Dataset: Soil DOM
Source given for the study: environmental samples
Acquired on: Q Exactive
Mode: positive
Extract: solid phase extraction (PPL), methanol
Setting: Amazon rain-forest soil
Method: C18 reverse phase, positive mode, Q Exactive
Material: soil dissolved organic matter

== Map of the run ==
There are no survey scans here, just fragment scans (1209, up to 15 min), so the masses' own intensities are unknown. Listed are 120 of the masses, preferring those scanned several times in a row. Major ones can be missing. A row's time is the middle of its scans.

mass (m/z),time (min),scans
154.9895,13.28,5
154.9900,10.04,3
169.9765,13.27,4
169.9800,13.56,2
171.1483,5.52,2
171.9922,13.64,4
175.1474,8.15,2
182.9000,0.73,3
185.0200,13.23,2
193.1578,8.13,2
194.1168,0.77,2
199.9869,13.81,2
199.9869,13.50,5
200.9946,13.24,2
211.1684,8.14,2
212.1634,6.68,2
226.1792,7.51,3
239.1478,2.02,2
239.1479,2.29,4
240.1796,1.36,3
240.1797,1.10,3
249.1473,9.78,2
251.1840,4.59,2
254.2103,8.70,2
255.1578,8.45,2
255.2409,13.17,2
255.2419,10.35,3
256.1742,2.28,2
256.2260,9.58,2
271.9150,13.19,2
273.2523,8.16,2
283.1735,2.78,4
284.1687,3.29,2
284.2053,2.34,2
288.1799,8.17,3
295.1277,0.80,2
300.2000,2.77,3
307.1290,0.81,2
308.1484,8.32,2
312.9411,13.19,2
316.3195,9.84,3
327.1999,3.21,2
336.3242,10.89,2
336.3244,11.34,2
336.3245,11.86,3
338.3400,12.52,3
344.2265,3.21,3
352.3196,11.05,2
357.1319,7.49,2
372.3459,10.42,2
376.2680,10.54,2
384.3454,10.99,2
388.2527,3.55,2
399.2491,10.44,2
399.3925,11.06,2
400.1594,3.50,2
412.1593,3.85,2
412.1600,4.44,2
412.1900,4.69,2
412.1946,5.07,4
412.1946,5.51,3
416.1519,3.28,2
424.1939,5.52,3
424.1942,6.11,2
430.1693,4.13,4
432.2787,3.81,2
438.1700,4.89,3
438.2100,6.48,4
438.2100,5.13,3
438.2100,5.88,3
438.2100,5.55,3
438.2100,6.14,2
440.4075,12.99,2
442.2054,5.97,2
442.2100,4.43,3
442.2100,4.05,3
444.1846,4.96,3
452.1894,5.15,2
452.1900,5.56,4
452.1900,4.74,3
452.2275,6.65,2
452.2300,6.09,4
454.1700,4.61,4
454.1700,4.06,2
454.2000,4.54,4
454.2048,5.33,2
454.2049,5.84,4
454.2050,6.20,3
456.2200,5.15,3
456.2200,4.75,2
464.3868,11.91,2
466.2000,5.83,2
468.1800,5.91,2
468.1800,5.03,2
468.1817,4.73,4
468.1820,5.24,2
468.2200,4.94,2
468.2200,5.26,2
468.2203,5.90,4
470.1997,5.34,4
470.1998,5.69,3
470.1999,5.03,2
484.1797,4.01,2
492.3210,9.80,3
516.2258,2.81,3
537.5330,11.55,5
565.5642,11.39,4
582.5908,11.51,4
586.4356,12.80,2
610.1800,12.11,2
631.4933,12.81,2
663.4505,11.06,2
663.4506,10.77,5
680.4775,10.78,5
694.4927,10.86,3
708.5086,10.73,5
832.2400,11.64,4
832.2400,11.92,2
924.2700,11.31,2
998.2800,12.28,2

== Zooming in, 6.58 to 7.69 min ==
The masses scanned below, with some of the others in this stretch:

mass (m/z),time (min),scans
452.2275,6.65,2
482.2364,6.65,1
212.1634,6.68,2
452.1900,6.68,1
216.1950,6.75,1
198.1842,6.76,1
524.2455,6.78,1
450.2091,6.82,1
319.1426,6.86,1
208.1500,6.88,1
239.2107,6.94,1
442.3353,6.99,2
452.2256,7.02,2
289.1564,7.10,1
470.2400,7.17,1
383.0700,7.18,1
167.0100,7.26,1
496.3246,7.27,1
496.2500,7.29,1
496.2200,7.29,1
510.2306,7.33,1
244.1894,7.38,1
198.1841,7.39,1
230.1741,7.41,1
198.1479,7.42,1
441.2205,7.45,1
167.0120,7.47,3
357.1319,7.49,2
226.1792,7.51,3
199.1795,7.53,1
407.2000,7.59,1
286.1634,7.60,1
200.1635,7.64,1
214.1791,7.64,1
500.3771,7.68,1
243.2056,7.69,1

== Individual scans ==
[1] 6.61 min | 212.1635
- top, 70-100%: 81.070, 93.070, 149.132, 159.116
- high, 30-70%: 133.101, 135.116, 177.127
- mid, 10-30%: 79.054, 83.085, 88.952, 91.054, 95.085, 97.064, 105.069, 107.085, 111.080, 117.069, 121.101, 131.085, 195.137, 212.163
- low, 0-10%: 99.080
The ion is C12H22NO2+. Estimated probability 1.00.
Fragment ions:
- 212.163 = C12H22NO2+ (precursor)
- 195.137 = C12H19O2+ (loss of NH3)
- 177.127 = C12H17O+ (loss of H2O + NH3)
- 159.116 = C12H15+ (loss of 2 H2O + NH3)
- 149.132 = C11H17+ (loss of CH5NO2)
- 135.116 = C10H15+ (loss of C2H7NO2)
- 133.101 = C10H13+
- 131.085 = C10H11+
- 121.101 = C9H13+ (loss of C3H9NO2)
- 117.069 = C9H9+
- 111.080 = C7H11O+
- 107.085 = C8H11+
- 105.069 = C8H9+
- 99.080 = C6H11O+
- 97.064 = C6H9O+
- 95.085 = C7H11+
- 93.070 = C7H9+
- 91.054 = C7H7+
- 83.085 = C6H11+
- 81.070 = C6H9+
- 79.054 = C6H7+

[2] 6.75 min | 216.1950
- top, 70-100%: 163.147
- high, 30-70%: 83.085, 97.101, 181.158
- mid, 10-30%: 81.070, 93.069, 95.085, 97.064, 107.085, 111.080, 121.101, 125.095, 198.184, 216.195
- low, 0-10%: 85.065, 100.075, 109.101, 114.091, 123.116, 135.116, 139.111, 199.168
The ion is C12H26NO2+. Estimated probability 1.00.
Fragment ions:
- 216.195 = C12H26NO2+ (precursor)
- 199.168 = C12H23O2+ (loss of NH3)
- 198.184 = C12H24NO+ (loss of H2O)
- 181.158 = C12H21O+ (loss of H2O + NH3)
- 163.147 = C12H19+ (loss of 2 H2O + NH3)
- 139.111 = C9H15O+
- 135.116 = C10H15+
- 123.116 = C9H15+
- 121.101 = C9H13+
- 114.091 = C6H12NO+
- 111.080 = C7H11O+
- 109.101 = C8H13+
- 107.085 = C8H11+
- 100.075 = C5H10NO+
- 97.101 = C7H13+
- 97.064 = C6H9O+
- 95.085 = C7H11+
- 93.069 = C7H9+
- 85.065 = C5H9O+
- 83.085 = C6H11+
- 81.070 = C6H9+

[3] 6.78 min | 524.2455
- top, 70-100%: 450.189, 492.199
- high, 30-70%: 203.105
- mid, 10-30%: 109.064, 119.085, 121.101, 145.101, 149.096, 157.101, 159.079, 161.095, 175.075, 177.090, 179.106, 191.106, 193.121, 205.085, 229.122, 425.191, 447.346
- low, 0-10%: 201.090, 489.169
Tentative composition C26H38NO10+. Another ion of the same compound would help confirm this. Estimated probability 0.53.
Fragment ions:
- 492.199 = C25H32O10+•
- 229.122 = C15H17O2+
- 205.085 = C12H13O3+
- 203.105 = C13H15O2+
- 201.090 = C13H13O2+
- 193.121 = C12H17O2+
- 191.106 = C12H15O2+
- 179.106 = C11H15O2+
- 177.090 = C11H13O2+
- 175.075 = C11H11O2+
- 161.095 = C11H13O+
- 159.079 = C11H11O+
- 157.101 = C12H13+
- 149.096 = C10H13O+
- 145.101 = C11H13+
- 121.101 = C9H13+
- 119.085 = C9H11+
- 109.064 = C7H9O+

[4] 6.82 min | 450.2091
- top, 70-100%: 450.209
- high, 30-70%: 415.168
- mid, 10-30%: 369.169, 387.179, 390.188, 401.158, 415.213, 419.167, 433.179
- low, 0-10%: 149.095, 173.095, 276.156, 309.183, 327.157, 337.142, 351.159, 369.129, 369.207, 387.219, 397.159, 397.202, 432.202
Tentative composition C23H32NO8+. Another ion of the same compound would help confirm this. Estimated probability 0.58.
Fragment ions:
- 450.209 = C23H32NO8+ (precursor)
- 432.202 = C23H30NO7+ (loss of H2O)
- 401.158 = C22H25O7+
- 387.179 = C22H27O6+ (loss of CH5NO2)
- 369.169 = C22H25O5+
- 351.159 = C22H23O4+
- 337.142 = C21H21O4+
- 327.157 = C20H23O4+
- 309.183 = C21H25O2+
- 173.095 = C12H13O+
- 149.095 = C10H13O+

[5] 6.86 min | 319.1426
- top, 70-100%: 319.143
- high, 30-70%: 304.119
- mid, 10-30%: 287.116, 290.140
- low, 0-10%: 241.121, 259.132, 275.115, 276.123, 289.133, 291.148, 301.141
The ion is C20H19N2O2+. Estimated probability 1.00.
Fragment ions:
- 319.143 = C20H19N2O2+ (precursor)
- 304.119 = C19H16N2O2+•
- 291.148 = C19H19N2O+ (loss of CO)
- 290.140 = C19H18N2O+•
- 289.133 = C19H17N2O+ (loss of CH2O)
- 287.116 = C19H15N2O+ (loss of CH4O)

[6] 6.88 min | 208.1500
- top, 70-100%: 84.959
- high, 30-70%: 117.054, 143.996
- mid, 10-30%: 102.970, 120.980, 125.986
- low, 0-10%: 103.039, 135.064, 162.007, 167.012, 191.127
No annotation.

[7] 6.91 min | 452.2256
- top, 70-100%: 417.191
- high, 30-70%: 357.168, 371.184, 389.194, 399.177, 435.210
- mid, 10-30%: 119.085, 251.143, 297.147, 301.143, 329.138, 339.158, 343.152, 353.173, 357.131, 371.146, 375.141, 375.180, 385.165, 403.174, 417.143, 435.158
C23H34NO8+; most likely C23H30O8 as [M+NH4]+. No structure assigned. Estimated probability 0.95.
Fragment ions:
- 417.191 = C23H29O7+ (loss of H2O + NH3)
- 403.174 = C22H27O7+
- 389.194 = C22H29O6+ (loss of CH5NO2)
- 385.165 = C22H25O6+
- 375.180 = C21H27O6+ (loss of C2H7NO2)
- 375.141 = C20H23O7+
- 371.184 = C22H27O5+
- 371.146 = C21H23O6+
- 357.168 = C21H25O5+
- 357.131 = C20H21O6+
- 353.173 = C22H25O4+
- 343.152 = C20H23O5+
- 339.158 = C21H23O4+
- 301.143 = C18H21O4+
- 119.085 = C9H11+

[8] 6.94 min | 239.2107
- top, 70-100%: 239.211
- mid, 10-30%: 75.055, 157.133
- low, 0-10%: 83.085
C14H27N2O+; most likely C14H26N2O as [M+H]+. No structure assigned. Estimated probability 0.96.
Fragment ions:
- 239.211 = C14H27N2O+ (precursor)
- 157.133 = C8H17N2O+ (loss of C6H10)
- 83.085 = C6H11+
- 75.055 = C2H7N2O+

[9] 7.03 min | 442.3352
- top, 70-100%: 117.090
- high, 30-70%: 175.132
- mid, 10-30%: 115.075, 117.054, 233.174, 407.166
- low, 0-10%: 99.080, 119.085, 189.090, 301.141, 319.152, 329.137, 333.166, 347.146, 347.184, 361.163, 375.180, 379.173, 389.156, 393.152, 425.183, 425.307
[M+NH4]+ of C21H44O8; probably PPG (7), CC(O)COC(C)COC(C)COC(C)COC(C)COC(C)COC(C)CO or a near isomer. Estimated probability 0.71. Likely class: Organooxygen compounds. A better scan would help confirm this.
Fragment ions:
- 233.174 = C12H25O4+
- 189.090 = C12H13O2+
- 175.132 = C9H19O3+
- 119.085 = C9H11+
- 117.090 = C6H13O2+
- 117.054 = C5H9O3+
- 115.075 = C6H11O2+
- 99.080 = C6H11O+
Ranked candidates for C21H44O8 [M+NH4]+:
- PPG (7), CC(O)COC(C)COC(C)COC(C)COC(C)COC(C)COC(C)CO, p=15%
- other, p=85%

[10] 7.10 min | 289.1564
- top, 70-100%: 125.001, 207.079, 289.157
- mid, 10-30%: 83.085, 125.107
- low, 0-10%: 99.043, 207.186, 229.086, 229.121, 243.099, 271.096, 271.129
Tentative composition C13H25N2O3S+. Estimated probability 0.67.
Fragment ions:
- 289.157 = C13H25N2O3S+ (precursor)
- 207.186 = C13H23N2+ (loss of H2O3S)
- 207.079 = C7H15N2O3S+ (loss of C6H10)
- 125.107 = C7H13N2+
- 83.085 = C6H11+
Ranked candidates for C13H24N2O3S [M+H]+:
- (cyclohexylamino)-cyclohexyliminomethanesulfonic acid, O=S(=O)(O)C(=NC1CCCCC1)NC1CCCCC1, p=46%
- other, p=54%

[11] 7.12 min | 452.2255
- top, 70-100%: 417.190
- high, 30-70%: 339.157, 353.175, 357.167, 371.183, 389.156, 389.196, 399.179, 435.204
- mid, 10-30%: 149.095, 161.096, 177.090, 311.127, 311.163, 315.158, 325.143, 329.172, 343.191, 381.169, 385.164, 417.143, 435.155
C23H34NO8+; most likely C23H30O8 as [M+NH4]+. No structure assigned. Estimated probability 0.95.
Fragment ions:
- 417.190 = C23H29O7+ (loss of H2O + NH3)
- 399.179 = C23H27O6+ (loss of 2 H2O + NH3)
- 389.196 = C22H29O6+ (loss of CH5NO2)
- 385.164 = C22H25O6+
- 381.169 = C23H25O5+
- 371.183 = C22H27O5+
- 357.167 = C21H25O5+
- 339.157 = C21H23O4+
- 325.143 = C20H21O4+
- 315.158 = C19H23O4+
- 311.163 = C20H23O3+
- 177.090 = C11H13O2+
- 161.096 = C11H13O+
- 149.095 = C10H13O+

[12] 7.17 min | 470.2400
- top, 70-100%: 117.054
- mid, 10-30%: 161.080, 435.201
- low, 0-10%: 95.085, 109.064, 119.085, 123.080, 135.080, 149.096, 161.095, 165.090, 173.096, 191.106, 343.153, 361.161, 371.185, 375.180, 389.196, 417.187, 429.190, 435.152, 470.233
Small ions: 161.080 C7H13O4+, 135.080 C9H11O+, 117.054 C5H9O3+.

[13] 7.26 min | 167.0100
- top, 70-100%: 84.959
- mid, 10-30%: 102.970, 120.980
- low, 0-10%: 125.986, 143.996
Likely calcium adduct ion: CaC3H8N2O2Na+. Estimated probability 0.86.

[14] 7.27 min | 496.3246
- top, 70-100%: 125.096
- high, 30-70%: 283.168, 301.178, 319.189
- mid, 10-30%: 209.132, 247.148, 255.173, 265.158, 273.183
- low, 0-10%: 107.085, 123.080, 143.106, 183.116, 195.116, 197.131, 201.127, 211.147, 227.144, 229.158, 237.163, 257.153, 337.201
Tentative composition C27H46NO7+. Estimated probability 0.85. Likely class: Steroids and steroid derivatives.
Fragment ions:
- 337.201 = C19H29O5+
- 319.189 = C19H27O4+
- 273.183 = C18H25O2+
- 265.158 = C19H21O+
- 255.173 = C18H23O+
- 247.148 = C19H19+
- 237.163 = C18H21+
- 209.132 = C16H17+
- 201.127 = C14H17O+
- 143.106 = C8H15O2+
- 125.096 = C8H13O+
- 107.085 = C8H11+

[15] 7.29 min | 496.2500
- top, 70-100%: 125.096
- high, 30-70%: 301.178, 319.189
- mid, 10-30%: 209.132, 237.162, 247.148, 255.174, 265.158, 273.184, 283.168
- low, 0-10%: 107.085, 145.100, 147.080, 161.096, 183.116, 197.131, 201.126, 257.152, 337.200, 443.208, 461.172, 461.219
C25H38NO9+; most likely C25H34O9 as [M+NH4]+. No structure assigned. A better scan would help confirm this. Estimated probability 0.74.
Fragment ions:
- 337.200 = C19H29O5+
- 319.189 = C19H27O4+
- 301.178 = C19H25O3+
- 283.168 = C19H23O2+
- 273.184 = C18H25O2+
- 265.158 = C19H21O+
- 257.152 = C17H21O2+
- 255.174 = C18H23O+
- 247.148 = C19H19+
- 237.162 = C18H21+
- 209.132 = C16H17+
- 201.126 = C14H17O+
- 197.131 = C15H17+
- 183.116 = C14H15+
- 161.096 = C11H13O+
- 147.080 = C10H11O+
- 145.100 = C11H13+
- 125.096 = C8H13O+
- 107.085 = C8H11+

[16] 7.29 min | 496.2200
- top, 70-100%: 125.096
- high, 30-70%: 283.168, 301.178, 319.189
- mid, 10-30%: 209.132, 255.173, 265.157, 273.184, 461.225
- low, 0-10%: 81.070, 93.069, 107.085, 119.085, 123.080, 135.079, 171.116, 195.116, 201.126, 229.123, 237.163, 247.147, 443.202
Small ions: 125.096 C8H13O+, 123.080 C8H11O+, 107.085 C8H11+. Formula candidates: C30H30N3O4+ 0.21; C21H38NO10S+ 0.11.

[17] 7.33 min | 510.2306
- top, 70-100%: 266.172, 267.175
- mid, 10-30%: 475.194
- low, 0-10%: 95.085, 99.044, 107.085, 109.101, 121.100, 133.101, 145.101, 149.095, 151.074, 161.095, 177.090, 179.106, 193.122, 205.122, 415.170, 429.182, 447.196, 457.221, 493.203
Losses from the precursor: H2O + NH3 to 475.194. Small ions: 145.101 C11H13+, 133.101 C10H13+, 121.100 C9H13+, 109.101 C8H13+, 107.085 C8H11+, 99.044 C5H7O2+, 95.085 C7H11+.

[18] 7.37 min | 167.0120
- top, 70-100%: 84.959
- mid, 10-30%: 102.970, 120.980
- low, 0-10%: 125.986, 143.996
Likely inorganic or metal-containing ion. Estimated probability 0.80.

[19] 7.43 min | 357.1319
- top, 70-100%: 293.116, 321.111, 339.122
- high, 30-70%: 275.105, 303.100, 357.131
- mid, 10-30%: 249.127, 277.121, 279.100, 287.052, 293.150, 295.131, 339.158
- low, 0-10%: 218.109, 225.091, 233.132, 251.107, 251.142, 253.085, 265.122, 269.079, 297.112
The ion is C20H21O6+. Estimated probability 1.00.
Fragment ions:
- 357.131 = C20H21O6+ (precursor)
- 339.122 = C20H19O5+ (loss of H2O)
- 321.111 = C20H17O4+ (loss of 2 H2O)
- 303.100 = C20H15O3+ (loss of 3 H2O)
- 297.112 = C18H17O4+ (loss of C2H4O2)
- 295.131 = C19H19O3+ (loss of CH2O3)
- 293.116 = C19H17O3+ (loss of CH2O2 + H2O)
- 279.100 = C18H15O3+ (loss of C2H6O3)
- 277.121 = C19H17O2+ (loss of CH4O4)
- 275.105 = C19H15O2+
- 269.079 = C16H13O4+ (loss of C4H8O2)
- 265.122 = C18H17O2+ (loss of C2H4O4)
- 253.085 = C16H13O3+
- 251.142 = C18H19O+
- 251.107 = C17H15O2+
- 249.127 = C18H17O+
- 233.132 = C18H17+
- 225.091 = C15H13O2+

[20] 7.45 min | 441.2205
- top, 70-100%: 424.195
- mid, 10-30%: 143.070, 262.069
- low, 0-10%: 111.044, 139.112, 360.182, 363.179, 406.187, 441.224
Losses from the precursor: NH3 to 424.195. Small ions: 143.070 C7H11O3+.

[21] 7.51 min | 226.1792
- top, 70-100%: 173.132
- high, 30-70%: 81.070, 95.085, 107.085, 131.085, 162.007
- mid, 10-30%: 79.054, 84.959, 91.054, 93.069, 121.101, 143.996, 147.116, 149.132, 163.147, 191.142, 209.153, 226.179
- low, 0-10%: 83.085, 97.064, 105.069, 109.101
The ion is C13H24NO2+. Estimated probability 1.00.
Fragment ions:
- 226.179 = C13H24NO2+ (precursor)
- 209.153 = C13H21O2+ (loss of NH3)
- 191.142 = C13H19O+ (loss of H2O + NH3)
- 173.132 = C13H17+ (loss of 2 H2O + NH3)
- 163.147 = C12H19+ (loss of CH5NO2)
- 149.132 = C11H17+ (loss of C2H7NO2)
- 147.116 = C11H15+
- 131.085 = C10H11+
- 121.101 = C9H13+
- 109.101 = C8H13+
- 107.085 = C8H11+
- 105.069 = C8H9+
- 97.064 = C6H9O+
- 95.085 = C7H11+
- 93.069 = C7H9+
- 91.054 = C7H7+
- 83.085 = C6H11+
- 81.070 = C6H9+
- 79.054 = C6H7+

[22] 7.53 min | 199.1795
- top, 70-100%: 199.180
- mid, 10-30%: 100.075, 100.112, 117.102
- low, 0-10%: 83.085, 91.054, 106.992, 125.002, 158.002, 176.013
C11H23N2O+; most likely C11H22N2O as [M+H]+. No structure assigned. Estimated probability 0.92.
Fragment ions:
- 199.180 = C11H23N2O+ (precursor)
- 117.102 = C5H13N2O+ (loss of C6H10)
- 100.112 = C6H14N+ (loss of C5H9NO)
- 100.075 = C5H10NO+ (loss of C6H13N)
- 83.085 = C6H11+

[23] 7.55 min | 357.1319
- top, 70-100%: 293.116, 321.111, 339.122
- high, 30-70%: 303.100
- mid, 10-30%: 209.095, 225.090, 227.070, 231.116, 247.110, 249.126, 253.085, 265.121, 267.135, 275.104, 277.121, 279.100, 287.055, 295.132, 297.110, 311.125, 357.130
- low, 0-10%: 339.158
The ion is C20H21O6+. Estimated probability 1.00.
Fragment ions:
- 357.130 = C20H21O6+ (precursor)
- 339.122 = C20H19O5+ (loss of H2O)
- 321.111 = C20H17O4+ (loss of 2 H2O)
- 311.125 = C19H19O4+ (loss of CH2O2)
- 303.100 = C20H15O3+ (loss of 3 H2O)
- 297.110 = C18H17O4+ (loss of C2H4O2)
- 295.132 = C19H19O3+ (loss of CH2O3)
- 293.116 = C19H17O3+ (loss of CH2O2 + H2O)
- 287.055 = C15H11O6+ (loss of C5H10)
- 279.100 = C18H15O3+ (loss of C2H6O3)
- 277.121 = C19H17O2+ (loss of CH4O4)
- 265.121 = C18H17O2+ (loss of C2H4O4)
- 253.085 = C16H13O3+
- 249.126 = C18H17O+
- 247.110 = C18H15O+
- 231.116 = C18H15+
- 227.070 = C14H11O3+
- 225.090 = C15H13O2+
- 209.095 = C15H13O+

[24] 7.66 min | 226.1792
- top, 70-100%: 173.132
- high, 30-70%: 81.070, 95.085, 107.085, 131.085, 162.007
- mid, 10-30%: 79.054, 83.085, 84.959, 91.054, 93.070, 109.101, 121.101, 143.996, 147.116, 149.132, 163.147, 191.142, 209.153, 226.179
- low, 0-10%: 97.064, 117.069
The ion is C13H24NO2+. Estimated probability 0.94.
Fragment ions:
- 226.179 = C13H24NO2+ (precursor)
- 209.153 = C13H21O2+ (loss of NH3)
- 191.142 = C13H19O+ (loss of H2O + NH3)
- 173.132 = C13H17+ (loss of 2 H2O + NH3)
- 163.147 = C12H19+ (loss of CH5NO2)
- 149.132 = C11H17+ (loss of C2H7NO2)
- 147.116 = C11H15+
- 131.085 = C10H11+
- 121.101 = C9H13+
- 117.069 = C9H9+
- 109.101 = C8H13+
- 107.085 = C8H11+
- 97.064 = C6H9O+
- 95.085 = C7H11+
- 93.070 = C7H9+
- 91.054 = C7H7+
- 83.085 = C6H11+
- 81.070 = C6H9+
- 79.054 = C6H7+

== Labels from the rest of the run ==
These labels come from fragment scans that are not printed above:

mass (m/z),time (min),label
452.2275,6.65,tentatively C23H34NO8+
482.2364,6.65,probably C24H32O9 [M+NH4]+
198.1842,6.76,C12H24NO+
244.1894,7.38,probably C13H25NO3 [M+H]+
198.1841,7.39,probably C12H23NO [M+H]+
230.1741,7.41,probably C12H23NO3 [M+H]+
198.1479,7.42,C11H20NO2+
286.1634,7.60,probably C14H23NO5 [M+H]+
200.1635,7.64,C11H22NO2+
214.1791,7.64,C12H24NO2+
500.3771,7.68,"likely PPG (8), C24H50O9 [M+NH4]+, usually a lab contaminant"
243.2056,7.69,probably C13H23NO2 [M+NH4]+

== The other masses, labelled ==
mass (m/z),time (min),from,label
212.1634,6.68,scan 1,C12H22NO2+
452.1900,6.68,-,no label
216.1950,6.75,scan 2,C12H26NO2+
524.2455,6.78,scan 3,tentatively C26H38NO10+
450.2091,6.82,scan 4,tentatively C23H32NO8+
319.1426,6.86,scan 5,C20H19N2O2+
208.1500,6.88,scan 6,no label
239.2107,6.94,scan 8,probably C14H26N2O [M+H]+
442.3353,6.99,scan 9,"likely PPG (7) or an isomer, C21H44O8 [M+NH4]+, usually a lab contaminant"
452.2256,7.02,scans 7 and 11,probably C23H30O8 [M+NH4]+
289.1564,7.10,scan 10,tentatively C13H25N2O3S+
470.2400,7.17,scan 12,no label
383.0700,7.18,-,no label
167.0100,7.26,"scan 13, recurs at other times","probably a calcium adduct ion (perhaps background, or a peak's tail)"
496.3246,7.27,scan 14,tentatively C27H46NO7+
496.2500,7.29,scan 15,probably C25H34O9 [M+NH4]+
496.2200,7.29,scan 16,no label
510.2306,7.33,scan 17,no label
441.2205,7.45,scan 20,no label
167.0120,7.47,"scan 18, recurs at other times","probably an inorganic or metal-containing ion (perhaps background, or a peak's tail)"
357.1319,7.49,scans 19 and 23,C20H21O6+
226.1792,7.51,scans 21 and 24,C13H24NO2+
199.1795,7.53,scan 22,probably C11H22N2O [M+H]+
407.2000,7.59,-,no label